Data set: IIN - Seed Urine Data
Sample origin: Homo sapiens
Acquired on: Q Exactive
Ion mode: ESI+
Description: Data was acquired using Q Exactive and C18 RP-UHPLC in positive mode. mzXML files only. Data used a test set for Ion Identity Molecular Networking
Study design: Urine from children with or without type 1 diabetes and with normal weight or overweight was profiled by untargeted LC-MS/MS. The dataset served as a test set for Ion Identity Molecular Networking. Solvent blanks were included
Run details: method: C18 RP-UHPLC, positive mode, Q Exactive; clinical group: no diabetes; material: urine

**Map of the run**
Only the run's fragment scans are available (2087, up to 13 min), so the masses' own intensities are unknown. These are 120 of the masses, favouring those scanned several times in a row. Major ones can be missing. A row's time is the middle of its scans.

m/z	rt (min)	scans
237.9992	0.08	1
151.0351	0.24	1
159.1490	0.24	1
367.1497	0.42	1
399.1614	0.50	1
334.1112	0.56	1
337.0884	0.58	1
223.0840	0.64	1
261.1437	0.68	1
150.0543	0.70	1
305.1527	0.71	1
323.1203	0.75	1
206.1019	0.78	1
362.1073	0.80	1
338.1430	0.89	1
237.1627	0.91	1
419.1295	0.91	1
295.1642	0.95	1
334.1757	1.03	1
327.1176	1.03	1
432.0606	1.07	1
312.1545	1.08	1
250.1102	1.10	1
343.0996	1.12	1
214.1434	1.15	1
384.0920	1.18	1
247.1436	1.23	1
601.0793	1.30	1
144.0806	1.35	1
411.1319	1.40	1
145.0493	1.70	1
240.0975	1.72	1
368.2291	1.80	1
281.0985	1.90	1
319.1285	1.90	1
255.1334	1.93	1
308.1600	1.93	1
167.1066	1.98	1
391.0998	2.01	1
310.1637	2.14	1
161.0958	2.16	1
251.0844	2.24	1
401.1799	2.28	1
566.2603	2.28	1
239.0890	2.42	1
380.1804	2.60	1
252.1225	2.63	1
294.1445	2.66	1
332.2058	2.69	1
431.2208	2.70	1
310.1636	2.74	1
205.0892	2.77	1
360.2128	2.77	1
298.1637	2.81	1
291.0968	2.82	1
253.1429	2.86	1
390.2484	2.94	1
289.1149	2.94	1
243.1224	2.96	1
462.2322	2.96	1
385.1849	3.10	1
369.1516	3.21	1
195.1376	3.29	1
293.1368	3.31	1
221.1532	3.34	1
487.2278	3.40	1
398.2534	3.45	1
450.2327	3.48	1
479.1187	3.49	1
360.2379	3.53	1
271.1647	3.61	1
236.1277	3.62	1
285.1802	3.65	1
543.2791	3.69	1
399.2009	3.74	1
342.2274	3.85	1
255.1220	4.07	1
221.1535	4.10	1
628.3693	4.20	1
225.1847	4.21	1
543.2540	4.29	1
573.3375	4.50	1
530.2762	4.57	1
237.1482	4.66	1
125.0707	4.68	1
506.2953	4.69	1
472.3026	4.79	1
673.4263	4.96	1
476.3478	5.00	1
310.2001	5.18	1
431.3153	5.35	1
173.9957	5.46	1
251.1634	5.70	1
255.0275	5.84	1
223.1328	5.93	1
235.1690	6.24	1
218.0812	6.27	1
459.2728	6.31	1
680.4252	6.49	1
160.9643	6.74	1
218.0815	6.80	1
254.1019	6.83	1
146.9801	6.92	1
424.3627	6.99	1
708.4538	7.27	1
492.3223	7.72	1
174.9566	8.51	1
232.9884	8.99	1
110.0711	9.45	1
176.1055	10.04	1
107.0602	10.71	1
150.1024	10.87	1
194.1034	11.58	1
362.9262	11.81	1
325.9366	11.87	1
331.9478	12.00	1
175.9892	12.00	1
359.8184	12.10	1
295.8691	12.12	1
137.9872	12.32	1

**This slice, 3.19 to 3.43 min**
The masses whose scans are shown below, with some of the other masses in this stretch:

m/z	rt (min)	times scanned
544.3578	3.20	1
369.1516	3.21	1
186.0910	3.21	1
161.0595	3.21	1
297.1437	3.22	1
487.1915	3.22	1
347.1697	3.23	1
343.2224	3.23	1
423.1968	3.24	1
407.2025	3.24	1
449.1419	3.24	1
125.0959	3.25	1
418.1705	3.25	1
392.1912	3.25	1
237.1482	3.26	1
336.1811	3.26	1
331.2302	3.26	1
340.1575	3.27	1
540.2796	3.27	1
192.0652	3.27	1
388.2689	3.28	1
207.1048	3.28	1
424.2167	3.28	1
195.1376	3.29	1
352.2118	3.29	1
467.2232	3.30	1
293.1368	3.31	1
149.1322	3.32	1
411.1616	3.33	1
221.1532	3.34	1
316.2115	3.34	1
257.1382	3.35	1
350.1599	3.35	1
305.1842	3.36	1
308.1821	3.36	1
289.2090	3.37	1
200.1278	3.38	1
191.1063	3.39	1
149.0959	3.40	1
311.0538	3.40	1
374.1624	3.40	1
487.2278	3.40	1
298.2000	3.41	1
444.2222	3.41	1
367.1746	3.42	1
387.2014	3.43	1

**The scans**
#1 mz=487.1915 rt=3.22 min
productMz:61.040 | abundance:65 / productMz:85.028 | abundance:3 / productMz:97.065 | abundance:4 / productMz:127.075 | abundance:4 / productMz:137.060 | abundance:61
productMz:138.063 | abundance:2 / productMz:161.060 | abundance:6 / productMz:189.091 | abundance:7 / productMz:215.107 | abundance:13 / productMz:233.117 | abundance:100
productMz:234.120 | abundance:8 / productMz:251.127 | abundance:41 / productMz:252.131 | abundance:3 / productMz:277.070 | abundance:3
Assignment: Ranked ion formulas (unconfirmed): C21H31N2O11+, score 0.61. Assuming C21H31N2O11+: assigned product ions: 251.127 C14H19O4+, 233.117 C14H17O3+, 215.107 C14H15O2+, 189.091 C12H13O2+, 161.060 C10H9O2+, 137.060 C8H9O2+.

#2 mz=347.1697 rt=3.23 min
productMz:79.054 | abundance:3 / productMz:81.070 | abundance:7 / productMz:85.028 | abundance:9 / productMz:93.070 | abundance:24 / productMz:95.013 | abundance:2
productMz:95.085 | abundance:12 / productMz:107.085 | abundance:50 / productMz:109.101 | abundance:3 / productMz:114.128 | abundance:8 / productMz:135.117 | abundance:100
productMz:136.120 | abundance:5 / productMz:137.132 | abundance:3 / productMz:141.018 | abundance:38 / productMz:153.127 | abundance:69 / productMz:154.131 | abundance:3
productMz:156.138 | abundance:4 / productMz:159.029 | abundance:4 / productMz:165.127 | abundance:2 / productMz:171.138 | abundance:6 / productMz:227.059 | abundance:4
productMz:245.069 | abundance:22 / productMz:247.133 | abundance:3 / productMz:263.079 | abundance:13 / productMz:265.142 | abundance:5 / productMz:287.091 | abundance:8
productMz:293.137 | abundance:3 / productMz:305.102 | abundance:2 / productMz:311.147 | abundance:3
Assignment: C16H27O8+; most likely C16H26O8 as [M+H]+. No structure assigned.
Peaks:
- m/z 81.070 C6H9+
- m/z 85.028 C4H5O2+
- m/z 93.070 C7H9+
- m/z 95.085 C7H11+
- m/z 107.085 C8H11+
- m/z 135.117 C10H15+
- m/z 141.018 C6H5O4+
- m/z 153.127 C10H17O+
- m/z 159.029 C6H7O5+
- m/z 171.138 C10H19O2+
- m/z 265.142 C15H21O4+

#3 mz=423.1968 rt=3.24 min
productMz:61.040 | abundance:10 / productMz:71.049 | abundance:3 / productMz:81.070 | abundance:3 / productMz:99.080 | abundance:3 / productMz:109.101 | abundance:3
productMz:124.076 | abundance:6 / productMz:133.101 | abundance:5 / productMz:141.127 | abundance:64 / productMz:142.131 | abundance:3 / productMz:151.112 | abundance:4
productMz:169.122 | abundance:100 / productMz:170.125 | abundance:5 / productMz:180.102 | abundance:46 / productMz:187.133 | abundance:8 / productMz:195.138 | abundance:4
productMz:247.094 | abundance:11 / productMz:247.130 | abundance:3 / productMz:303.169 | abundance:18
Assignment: By mass alone: 169.122 C10H17O2+, 141.127 C9H17O+, 124.076 C7H10NO+.

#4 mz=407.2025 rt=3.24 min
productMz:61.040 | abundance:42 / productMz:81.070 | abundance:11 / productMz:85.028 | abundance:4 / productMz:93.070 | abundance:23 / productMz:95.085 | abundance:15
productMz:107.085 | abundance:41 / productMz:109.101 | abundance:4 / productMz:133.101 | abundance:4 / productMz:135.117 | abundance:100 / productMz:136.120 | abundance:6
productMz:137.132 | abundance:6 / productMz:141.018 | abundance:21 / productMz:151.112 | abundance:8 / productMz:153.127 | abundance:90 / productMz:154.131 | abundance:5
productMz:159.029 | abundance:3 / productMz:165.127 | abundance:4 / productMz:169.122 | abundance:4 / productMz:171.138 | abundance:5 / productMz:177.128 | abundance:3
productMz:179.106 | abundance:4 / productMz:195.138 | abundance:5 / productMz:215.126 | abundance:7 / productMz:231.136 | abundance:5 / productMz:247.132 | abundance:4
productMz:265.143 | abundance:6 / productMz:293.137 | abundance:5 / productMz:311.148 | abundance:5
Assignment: Ranked ion formulas (unconfirmed): C17H31N2O9+, score 0.17. By mass alone: 153.127 C10H17O+, 151.112 C10H15O+, 137.132 C10H17+, 135.117 C10H15+, 107.085 C8H11+, 95.085 C7H11+, 93.070 C7H9+, 81.070 C6H9+.

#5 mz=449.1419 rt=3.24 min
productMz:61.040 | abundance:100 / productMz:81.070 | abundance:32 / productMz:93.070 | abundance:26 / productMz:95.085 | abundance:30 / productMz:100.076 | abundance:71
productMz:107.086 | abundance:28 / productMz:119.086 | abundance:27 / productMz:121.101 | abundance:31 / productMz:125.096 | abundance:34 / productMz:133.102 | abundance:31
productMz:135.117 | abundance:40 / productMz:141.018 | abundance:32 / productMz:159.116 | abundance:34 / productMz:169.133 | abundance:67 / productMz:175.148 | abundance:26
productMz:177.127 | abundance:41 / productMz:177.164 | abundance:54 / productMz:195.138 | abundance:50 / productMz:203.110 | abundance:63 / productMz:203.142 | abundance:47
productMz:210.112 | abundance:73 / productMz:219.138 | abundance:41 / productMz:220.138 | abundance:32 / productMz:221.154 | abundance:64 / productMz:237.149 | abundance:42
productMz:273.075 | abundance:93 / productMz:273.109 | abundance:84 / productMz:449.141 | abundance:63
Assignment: C20H26NaO10+; most likely C20H26O10 as [M+Na]+. No structure assigned. A better scan would help confirm this.
Peaks:
- m/z 81.070 C6H9+
- m/z 93.070 C7H9+
- m/z 95.085 C7H11+
- m/z 107.086 C8H11+
- m/z 119.086 C9H11+
- m/z 121.101 C9H13+
- m/z 125.096 C8H13O+
- m/z 133.102 C10H13+
- m/z 135.117 C10H15+
- m/z 141.018 C6H5O4+
- m/z 159.116 C12H15+
- m/z 175.148 C13H19+
- m/z 177.127 C12H17O+
- m/z 177.164 C13H21+
- m/z 195.138 C12H19O2+
- m/z 203.142 C14H19O+
- m/z 219.138 C14H19O2+
- m/z 221.154 C14H21O2+
- m/z 237.149 C14H21O3+
- m/z 273.075 C15H13O5+
- m/z 273.109 C14H18NaO4+
- m/z 449.141 C20H26NaO10+ precursor

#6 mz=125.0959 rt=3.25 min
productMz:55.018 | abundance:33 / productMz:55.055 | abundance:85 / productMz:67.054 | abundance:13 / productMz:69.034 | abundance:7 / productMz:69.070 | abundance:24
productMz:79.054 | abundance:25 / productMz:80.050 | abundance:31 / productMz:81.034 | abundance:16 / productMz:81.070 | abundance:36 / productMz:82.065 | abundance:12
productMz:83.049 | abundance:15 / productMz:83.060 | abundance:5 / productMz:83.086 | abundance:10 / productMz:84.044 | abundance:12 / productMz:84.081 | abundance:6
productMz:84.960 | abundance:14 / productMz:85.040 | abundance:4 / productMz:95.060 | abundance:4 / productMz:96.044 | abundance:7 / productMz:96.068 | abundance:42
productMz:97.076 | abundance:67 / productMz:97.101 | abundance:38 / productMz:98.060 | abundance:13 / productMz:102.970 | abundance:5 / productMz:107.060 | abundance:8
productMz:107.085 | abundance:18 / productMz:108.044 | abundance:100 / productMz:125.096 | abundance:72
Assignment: Ion formula C8H13O+; adduct and structure open. May be an in-source fragment.
Peaks:
- m/z 55.018 C3H3O+ (C5H10 lost)
- m/z 55.055 C4H7+ (C4H6O lost)
- m/z 67.054 C5H7+ (C3H6O lost)
- m/z 69.034 C4H5O+ (C4H8 lost)
- m/z 69.070 C5H9+ (C3H4O lost)
- m/z 79.054 C6H7+ (C2H6O lost)
- m/z 81.034 C5H5O+ (C3H8 lost)
- m/z 81.070 C6H9+ (C2H4O lost)
- m/z 83.049 C5H7O+ (C3H6 lost)
- m/z 83.086 C6H11+ (C2H2O lost)
- m/z 97.101 C7H13+ (CO lost)
- m/z 107.085 C8H11+ (H2O lost)
- m/z 125.096 C8H13O+ precursor

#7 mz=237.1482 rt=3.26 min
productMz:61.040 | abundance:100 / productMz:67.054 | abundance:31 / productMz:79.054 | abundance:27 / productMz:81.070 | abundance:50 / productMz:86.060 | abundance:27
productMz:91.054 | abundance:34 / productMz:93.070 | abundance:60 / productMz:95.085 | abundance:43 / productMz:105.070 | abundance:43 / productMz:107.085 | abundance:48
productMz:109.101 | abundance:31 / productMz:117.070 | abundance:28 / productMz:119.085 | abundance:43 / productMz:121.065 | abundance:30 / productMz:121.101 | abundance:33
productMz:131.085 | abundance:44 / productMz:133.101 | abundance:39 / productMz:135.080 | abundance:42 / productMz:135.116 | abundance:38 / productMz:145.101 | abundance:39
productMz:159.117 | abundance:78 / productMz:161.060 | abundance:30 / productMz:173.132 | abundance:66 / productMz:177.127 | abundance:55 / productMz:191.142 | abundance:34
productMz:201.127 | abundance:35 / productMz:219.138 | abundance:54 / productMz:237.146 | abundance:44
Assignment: Ion formula C14H21O3+; adduct and structure open.
Peaks:
- m/z 67.054 C5H7+
- m/z 79.054 C6H7+
- m/z 81.070 C6H9+
- m/z 91.054 C7H7+
- m/z 93.070 C7H9+
- m/z 95.085 C7H11+
- m/z 105.070 C8H9+
- m/z 107.085 C8H11+
- m/z 109.101 C8H13+
- m/z 117.070 C9H9+
- m/z 119.085 C9H11+
- m/z 121.065 C8H9O+
- m/z 121.101 C9H13+
- m/z 131.085 C10H11+
- m/z 133.101 C10H13+
- m/z 135.080 C9H11O+
- m/z 135.116 C10H15+
- m/z 145.101 C11H13+ (C3H8O3 lost)
- m/z 159.117 C12H15+ (C2H6O3 lost)
- m/z 173.132 C13H17+ (CH2O2 + H2O lost)
- m/z 177.127 C12H17O+ (C2H4O2 lost)
- m/z 191.142 C13H19O+ (CH2O2 lost)
- m/z 201.127 C14H17O+ (2 H2O lost)
- m/z 219.138 C14H19O2+ (H2O lost)
- m/z 237.146 C14H21O3+ precursor

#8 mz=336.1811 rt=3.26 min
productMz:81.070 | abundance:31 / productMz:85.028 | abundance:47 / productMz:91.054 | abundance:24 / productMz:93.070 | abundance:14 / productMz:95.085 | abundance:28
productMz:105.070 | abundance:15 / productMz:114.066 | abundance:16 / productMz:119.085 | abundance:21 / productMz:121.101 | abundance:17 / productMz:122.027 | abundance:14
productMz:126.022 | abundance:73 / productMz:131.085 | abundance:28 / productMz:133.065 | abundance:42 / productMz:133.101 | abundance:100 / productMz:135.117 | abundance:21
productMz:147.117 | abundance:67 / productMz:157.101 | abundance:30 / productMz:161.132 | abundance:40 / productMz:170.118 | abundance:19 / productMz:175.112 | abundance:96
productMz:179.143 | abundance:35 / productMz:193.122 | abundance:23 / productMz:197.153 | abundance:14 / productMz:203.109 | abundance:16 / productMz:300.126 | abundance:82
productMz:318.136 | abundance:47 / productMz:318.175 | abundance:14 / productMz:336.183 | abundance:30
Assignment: Ion formula C18H26NO5+; adduct and structure open.
Peaks:
- m/z 81.070 C6H9+
- m/z 85.028 C4H5O2+
- m/z 91.054 C7H7+
- m/z 93.070 C7H9+
- m/z 95.085 C7H11+
- m/z 105.070 C8H9+
- m/z 119.085 C9H11+
- m/z 121.101 C9H13+
- m/z 131.085 C10H11+
- m/z 133.065 C9H9O+
- m/z 133.101 C10H13+
- m/z 135.117 C10H15+
- m/z 147.117 C11H15+
- m/z 157.101 C12H13+
- m/z 161.132 C12H17+
- m/z 170.118 C9H16NO2+
- m/z 175.112 C12H15O+
- m/z 179.143 C12H19O+
- m/z 193.122 C12H17O2+
- m/z 197.153 C12H21O2+
- m/z 336.183 C18H26NO5+ precursor

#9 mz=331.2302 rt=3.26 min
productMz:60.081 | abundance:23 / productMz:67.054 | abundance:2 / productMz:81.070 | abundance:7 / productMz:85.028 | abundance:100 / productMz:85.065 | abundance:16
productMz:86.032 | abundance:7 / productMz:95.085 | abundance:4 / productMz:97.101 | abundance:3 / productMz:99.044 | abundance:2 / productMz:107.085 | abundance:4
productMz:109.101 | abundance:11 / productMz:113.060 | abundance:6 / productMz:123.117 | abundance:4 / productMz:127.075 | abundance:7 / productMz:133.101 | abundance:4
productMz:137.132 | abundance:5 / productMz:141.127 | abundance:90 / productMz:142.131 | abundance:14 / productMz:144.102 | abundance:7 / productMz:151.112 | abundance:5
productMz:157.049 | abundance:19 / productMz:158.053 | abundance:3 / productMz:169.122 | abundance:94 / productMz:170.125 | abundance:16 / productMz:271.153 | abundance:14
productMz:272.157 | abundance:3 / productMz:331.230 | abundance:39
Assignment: Tentatively the lipid CAR 10:1;O (C17H31NO5, [M+H]+). What was isolated is the M+1 isotope of that ion.

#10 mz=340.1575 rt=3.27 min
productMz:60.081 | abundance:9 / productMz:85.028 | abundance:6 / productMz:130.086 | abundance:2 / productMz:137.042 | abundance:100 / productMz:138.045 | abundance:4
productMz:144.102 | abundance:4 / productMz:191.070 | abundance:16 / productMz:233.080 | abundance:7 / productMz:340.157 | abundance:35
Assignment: C17H26NO4S+; most likely C17H26NO4S as [M]+. No structure assigned.
Structure candidates for C17H26NO4S [M]+, most likely first:
- CSC(CC(=O)OC(CC(=O)O)C[N+](C)(C)C)c1ccccc1 (in silico) 0.16
- something else 0.84
Peaks:
- m/z 60.081 C3H10N+
- m/z 85.028 C4H5O2+
- m/z 137.042 C8H9S+
- m/z 144.102 C7H14NO2+
- m/z 191.070 C11H11O3+
- m/z 233.080 C13H13O4+
- m/z 340.157 C17H26NO4S+ precursor

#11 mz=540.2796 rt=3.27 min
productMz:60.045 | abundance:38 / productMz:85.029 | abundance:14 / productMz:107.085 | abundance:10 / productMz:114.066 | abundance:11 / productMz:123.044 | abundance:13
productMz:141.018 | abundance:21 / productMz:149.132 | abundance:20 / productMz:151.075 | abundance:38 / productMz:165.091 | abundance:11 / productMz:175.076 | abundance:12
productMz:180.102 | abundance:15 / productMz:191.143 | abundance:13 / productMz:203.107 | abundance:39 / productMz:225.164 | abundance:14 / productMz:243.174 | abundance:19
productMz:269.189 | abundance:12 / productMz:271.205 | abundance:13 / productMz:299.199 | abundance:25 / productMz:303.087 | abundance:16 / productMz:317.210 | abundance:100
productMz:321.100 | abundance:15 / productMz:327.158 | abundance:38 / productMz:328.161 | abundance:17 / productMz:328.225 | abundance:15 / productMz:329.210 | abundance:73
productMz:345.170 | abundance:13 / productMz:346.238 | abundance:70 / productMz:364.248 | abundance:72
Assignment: Ion formula probably C27H42NO10+.
Peaks:
- m/z 60.045 C2H6NO+
- m/z 85.029 C4H5O2+
- m/z 107.085 C8H11+
- m/z 123.044 C7H7O2+
- m/z 141.018 C6H5O4+
- m/z 149.132 C11H17+
- m/z 151.075 C9H11O2+
- m/z 165.091 C10H13O2+
- m/z 175.076 C11H11O2+
- m/z 180.102 C10H14NO2+
- m/z 191.143 C13H19O+
- m/z 203.107 C13H15O2+
- m/z 225.164 C17H21+
- m/z 243.174 C17H23O+
- m/z 269.189 C19H25O+
- m/z 271.205 C19H27O+
- m/z 299.199 C20H27O2+
- m/z 317.210 C20H29O3+
- m/z 329.210 C21H29O3+
- m/z 345.170 C20H25O5+
- m/z 346.238 C21H32NO3+
- m/z 364.248 C21H34NO4+

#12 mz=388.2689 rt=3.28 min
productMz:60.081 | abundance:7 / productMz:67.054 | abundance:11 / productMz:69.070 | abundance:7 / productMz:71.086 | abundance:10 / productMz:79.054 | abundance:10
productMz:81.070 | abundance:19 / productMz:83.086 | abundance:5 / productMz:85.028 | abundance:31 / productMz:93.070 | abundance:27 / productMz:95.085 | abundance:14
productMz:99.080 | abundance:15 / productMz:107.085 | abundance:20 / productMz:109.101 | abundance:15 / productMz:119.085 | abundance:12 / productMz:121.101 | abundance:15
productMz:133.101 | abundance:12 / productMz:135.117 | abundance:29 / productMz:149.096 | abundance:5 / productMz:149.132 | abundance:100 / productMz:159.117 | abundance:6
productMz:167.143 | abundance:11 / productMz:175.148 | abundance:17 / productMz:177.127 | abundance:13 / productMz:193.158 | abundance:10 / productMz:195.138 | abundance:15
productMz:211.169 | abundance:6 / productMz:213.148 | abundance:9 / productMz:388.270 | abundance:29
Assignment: Ion formula C20H38NO6+; adduct and structure open.
Peaks:
- m/z 60.081 C3H10N+
- m/z 67.054 C5H7+
- m/z 69.070 C5H9+
- m/z 71.086 C5H11+
- m/z 79.054 C6H7+
- m/z 81.070 C6H9+
- m/z 83.086 C6H11+
- m/z 85.028 C4H5O2+
- m/z 93.070 C7H9+
- m/z 95.085 C7H11+
- m/z 99.080 C6H11O+
- m/z 107.085 C8H11+
- m/z 109.101 C8H13+
- m/z 119.085 C9H11+
- m/z 121.101 C9H13+
- m/z 133.101 C10H13+
- m/z 135.117 C10H15+
- m/z 149.096 C10H13O+
- m/z 149.132 C11H17+
- m/z 159.117 C12H15+
- m/z 167.143 C11H19O+
- m/z 175.148 C13H19+
- m/z 177.127 C12H17O+
- m/z 193.158 C13H21O+
- m/z 195.138 C12H19O2+
- m/z 211.169 C13H23O2+
- m/z 213.148 C12H21O3+
- m/z 388.270 C20H38NO6+ precursor

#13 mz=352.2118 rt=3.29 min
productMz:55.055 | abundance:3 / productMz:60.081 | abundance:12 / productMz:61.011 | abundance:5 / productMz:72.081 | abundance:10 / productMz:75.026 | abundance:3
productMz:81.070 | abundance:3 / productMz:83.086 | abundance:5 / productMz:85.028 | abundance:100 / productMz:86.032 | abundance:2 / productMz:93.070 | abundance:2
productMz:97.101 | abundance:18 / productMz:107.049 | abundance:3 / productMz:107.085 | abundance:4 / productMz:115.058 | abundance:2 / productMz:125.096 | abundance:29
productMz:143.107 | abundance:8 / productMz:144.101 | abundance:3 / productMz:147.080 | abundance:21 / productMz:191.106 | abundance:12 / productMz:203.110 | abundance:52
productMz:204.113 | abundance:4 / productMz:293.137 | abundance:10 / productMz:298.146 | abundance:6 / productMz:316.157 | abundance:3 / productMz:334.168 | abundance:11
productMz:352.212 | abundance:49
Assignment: C19H30NO5+; most likely C19H29NO5 as [M+H]+. No structure assigned. Likely class: Fatty Acyls.
Peaks:
- m/z 60.081 C3H10N+
- m/z 72.081 C4H10N+
- m/z 83.086 C6H11+
- m/z 85.028 C4H5O2+
- m/z 97.101 C7H13+
- m/z 125.096 C8H13O+
- m/z 143.107 C8H15O2+
- m/z 147.080 C10H11O+
- m/z 191.106 C12H15O2+
- m/z 293.137 C16H21O5+ (C3H9N lost)
- m/z 352.212 C19H30NO5+ precursor

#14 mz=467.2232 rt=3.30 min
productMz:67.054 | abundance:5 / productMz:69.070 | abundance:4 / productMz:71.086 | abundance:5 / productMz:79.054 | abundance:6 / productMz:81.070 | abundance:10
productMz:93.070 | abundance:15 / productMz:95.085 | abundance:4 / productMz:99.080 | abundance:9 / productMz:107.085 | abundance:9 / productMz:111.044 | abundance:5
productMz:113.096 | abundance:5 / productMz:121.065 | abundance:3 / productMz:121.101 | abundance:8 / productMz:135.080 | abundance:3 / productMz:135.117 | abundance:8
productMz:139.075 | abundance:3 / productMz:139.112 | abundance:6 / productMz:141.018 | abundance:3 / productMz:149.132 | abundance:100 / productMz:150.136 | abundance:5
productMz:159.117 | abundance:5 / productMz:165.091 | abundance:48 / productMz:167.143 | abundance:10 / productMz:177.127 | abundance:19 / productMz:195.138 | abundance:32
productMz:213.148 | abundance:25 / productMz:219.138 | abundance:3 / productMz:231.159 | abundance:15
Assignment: Ion formula probably C19H35N2O11+.
Peaks:
- m/z 67.054 C5H7+
- m/z 69.070 C5H9+
- m/z 71.086 C5H11+
- m/z 79.054 C6H7+
- m/z 81.070 C6H9+
- m/z 93.070 C7H9+
- m/z 95.085 C7H11+
- m/z 99.080 C6H11O+
- m/z 107.085 C8H11+
- m/z 111.044 C6H7O2+
- m/z 113.096 C7H13O+
- m/z 121.101 C9H13+
- m/z 135.117 C10H15+
- m/z 139.112 C9H15O+
- m/z 149.132 C11H17+
- m/z 159.117 C12H15+
- m/z 165.091 C10H13O2+
- m/z 167.143 C11H19O+
- m/z 177.127 C12H17O+
- m/z 195.138 C12H19O2+
- m/z 213.148 C12H21O3+
- m/z 231.159 C12H23O4+

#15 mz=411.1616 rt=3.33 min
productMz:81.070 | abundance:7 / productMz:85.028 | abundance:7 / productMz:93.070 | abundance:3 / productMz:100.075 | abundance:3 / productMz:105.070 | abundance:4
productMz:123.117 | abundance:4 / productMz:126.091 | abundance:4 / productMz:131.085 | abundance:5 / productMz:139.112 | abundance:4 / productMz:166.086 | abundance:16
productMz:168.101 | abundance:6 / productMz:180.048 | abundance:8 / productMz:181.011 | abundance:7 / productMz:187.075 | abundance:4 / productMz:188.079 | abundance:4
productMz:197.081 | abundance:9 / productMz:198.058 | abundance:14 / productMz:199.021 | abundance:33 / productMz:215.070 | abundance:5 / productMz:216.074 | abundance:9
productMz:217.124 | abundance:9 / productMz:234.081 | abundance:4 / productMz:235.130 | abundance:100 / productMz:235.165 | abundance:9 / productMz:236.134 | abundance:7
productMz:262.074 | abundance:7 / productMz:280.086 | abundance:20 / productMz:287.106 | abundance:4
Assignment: C18H28NaO9+; most likely C18H28O9 as [M+Na]+. No structure assigned.
Peaks:
- m/z 81.070 C6H9+
- m/z 85.028 C4H5O2+
- m/z 123.117 C9H15+
- m/z 131.085 C10H11+
- m/z 181.011 C6H6NaO5+
- m/z 187.075 C12H11O2+
- m/z 197.081 C10H13O4+
- m/z 199.021 C6H8NaO6+
- m/z 215.070 C13H11O3+
- m/z 235.130 C12H20NaO3+

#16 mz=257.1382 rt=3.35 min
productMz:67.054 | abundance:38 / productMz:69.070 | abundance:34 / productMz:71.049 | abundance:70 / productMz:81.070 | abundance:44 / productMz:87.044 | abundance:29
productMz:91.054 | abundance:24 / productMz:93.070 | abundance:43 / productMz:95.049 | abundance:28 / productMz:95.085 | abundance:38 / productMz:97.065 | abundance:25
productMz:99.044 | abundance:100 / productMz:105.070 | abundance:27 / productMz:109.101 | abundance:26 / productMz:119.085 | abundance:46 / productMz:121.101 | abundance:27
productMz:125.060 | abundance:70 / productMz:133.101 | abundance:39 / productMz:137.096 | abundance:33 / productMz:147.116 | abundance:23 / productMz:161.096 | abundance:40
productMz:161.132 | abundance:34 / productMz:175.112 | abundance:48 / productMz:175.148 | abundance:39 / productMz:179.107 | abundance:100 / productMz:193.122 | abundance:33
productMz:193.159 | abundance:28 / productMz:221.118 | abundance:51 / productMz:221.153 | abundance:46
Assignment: Ion formula C13H21O5+; adduct and structure open.
Peaks:
- m/z 67.054 C5H7+
- m/z 69.070 C5H9+
- m/z 71.049 C4H7O+
- m/z 81.070 C6H9+
- m/z 87.044 C4H7O2+
- m/z 91.054 C7H7+
- m/z 93.070 C7H9+
- m/z 95.049 C6H7O+
- m/z 95.085 C7H11+
- m/z 97.065 C6H9O+
- m/z 99.044 C5H7O2+
- m/z 105.070 C8H9+
- m/z 109.101 C8H13+
- m/z 119.085 C9H11+
- m/z 121.101 C9H13+
- m/z 125.060 C7H9O2+
- m/z 133.101 C10H13+
- m/z 137.096 C9H13O+
- m/z 147.116 C11H15+
- m/z 161.096 C11H13O+
- m/z 161.132 C12H17+ (CH4O5 lost)
- m/z 175.112 C12H15O+
- m/z 179.107 C11H15O2+ (C2H6O3 lost)
- m/z 193.122 C12H17O2+ (CH2O2 + H2O lost)
- m/z 221.118 C13H17O3+ (2 H2O lost)

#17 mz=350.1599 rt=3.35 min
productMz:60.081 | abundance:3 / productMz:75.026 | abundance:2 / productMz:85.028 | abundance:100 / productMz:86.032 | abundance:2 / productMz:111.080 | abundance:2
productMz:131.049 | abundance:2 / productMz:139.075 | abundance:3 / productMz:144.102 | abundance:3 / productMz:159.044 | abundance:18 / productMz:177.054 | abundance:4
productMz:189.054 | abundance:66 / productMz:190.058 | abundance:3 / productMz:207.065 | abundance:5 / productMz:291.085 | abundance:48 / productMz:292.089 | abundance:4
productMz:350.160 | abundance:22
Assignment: Ion formula C18H24NO6+; adduct and structure open.
Peaks:
- m/z 85.028 C4H5O2+
- m/z 159.044 C10H7O2+
- m/z 177.054 C10H9O3+
- m/z 189.054 C11H9O3+
- m/z 207.065 C11H11O4+
- m/z 291.085 C15H15O6+ (C3H9N lost)
- m/z 350.160 C18H24NO6+ precursor

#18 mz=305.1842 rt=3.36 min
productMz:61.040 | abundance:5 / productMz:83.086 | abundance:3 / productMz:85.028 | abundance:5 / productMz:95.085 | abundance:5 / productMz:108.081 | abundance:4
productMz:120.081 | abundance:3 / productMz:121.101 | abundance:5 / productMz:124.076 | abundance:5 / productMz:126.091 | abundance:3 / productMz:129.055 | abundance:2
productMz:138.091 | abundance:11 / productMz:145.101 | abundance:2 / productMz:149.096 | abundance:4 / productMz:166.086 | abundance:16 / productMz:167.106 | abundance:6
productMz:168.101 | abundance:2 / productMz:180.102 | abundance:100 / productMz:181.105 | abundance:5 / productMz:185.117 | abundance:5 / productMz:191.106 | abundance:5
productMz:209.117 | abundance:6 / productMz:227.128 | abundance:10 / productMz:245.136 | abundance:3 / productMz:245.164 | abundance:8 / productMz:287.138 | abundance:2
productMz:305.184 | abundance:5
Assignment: Ion formula C17H25N2O3+; adduct and structure open.
Peaks:
- m/z 85.028 C4H5O2+
- m/z 95.085 C7H11+
- m/z 108.081 C7H10N+
- m/z 121.101 C9H13+
- m/z 124.076 C7H10NO+
- m/z 138.091 C8H12NO+
- m/z 166.086 C9H12NO2+
- m/z 167.106 C10H15O2+
- m/z 180.102 C10H14NO2+
- m/z 185.117 C10H17O3+
- m/z 191.106 C12H15O2+
- m/z 209.117 C12H17O3+ (C5H8N2 lost)
- m/z 245.164 C15H21N2O+ (C2H4O2 lost)
- m/z 305.184 C17H25N2O3+ precursor

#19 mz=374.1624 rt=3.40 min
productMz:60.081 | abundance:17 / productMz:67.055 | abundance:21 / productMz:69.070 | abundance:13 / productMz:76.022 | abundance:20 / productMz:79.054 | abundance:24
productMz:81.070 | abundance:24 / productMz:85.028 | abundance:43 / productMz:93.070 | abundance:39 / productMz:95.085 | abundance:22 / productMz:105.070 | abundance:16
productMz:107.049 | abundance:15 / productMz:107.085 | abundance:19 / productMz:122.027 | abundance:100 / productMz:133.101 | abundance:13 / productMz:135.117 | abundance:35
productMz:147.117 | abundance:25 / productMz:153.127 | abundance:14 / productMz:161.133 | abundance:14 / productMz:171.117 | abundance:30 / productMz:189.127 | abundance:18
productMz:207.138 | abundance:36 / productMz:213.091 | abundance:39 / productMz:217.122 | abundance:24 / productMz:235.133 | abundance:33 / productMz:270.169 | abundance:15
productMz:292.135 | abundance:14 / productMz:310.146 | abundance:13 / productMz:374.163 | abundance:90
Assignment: Ion formula C17H28NO6S+; adduct and structure open.
Peaks:
- m/z 60.081 C3H10N+
- m/z 67.055 C5H7+
- m/z 69.070 C5H9+
- m/z 76.022 C2H6NS+
- m/z 79.054 C6H7+
- m/z 81.070 C6H9+
- m/z 85.028 C4H5O2+
- m/z 93.070 C7H9+
- m/z 95.085 C7H11+
- m/z 105.070 C8H9+
- m/z 107.049 C7H7O+
- m/z 107.085 C8H11+
- m/z 122.027 C3H8NO2S+
- m/z 133.101 C10H13+
- m/z 135.117 C10H15+
- m/z 147.117 C11H15+
- m/z 153.127 C10H17O+
- m/z 161.133 C12H17+
- m/z 171.117 C13H15+
- m/z 189.127 C13H17O+
- m/z 207.138 C13H19O2+
- m/z 213.091 C14H13O2+
- m/z 217.122 C14H17O2+
- m/z 235.133 C14H19O3+
- m/z 270.169 C14H24NO4+
- m/z 292.135 C16H22NO2S+
- m/z 310.146 C16H24NO3S+ (CH2O2 + H2O lost)
- m/z 374.163 C17H28NO6S+ precursor

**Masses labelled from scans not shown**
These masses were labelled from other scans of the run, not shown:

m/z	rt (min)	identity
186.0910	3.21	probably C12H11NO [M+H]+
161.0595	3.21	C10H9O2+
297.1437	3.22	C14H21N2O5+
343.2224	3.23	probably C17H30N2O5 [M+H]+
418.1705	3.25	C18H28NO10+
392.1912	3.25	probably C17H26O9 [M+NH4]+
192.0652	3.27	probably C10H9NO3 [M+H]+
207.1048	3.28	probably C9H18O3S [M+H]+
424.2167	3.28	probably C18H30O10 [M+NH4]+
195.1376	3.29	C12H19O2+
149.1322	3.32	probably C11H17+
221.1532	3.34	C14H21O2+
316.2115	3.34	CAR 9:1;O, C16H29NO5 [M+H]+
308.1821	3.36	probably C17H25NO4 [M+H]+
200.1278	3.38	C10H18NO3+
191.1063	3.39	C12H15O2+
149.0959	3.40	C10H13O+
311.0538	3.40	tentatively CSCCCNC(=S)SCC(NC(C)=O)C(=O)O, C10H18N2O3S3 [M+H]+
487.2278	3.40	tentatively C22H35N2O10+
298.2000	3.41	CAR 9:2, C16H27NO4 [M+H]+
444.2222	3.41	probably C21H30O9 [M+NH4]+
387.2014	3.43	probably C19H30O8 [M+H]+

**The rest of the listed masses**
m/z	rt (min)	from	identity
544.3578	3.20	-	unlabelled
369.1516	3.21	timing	probably [M+Na]+ of the molecule that gives 347.1697 (C16H26O8)
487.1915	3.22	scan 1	unlabelled
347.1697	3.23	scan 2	probably C16H26O8 [M+H]+
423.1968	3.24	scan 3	unlabelled
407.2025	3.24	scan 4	unlabelled
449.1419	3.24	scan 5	probably C20H26O10 [M+Na]+
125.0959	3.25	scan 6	C8H13O+
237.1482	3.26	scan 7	C14H21O3+
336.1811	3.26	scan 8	C18H26NO5+
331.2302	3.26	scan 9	perhaps an isotope peak of C17H32NO5+
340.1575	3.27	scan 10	probably C17H26NO4S [M]+
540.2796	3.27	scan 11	tentatively C27H42NO10+
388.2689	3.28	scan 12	C20H38NO6+
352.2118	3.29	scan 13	probably C19H29NO5 [M+H]+
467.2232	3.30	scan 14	tentatively C19H35N2O11+
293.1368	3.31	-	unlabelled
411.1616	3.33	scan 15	probably C18H28O9 [M+Na]+
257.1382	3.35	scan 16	C13H21O5+
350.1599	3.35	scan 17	C18H24NO6+
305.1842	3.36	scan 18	C17H25N2O3+
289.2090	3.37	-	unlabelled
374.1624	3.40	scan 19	C17H28NO6S+
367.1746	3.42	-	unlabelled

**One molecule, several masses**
- At 3.23 min, 2 masses probably come from one molecule, C16H26O8: 347.1697 [M+H]+ and 369.1516 [M+Na]+.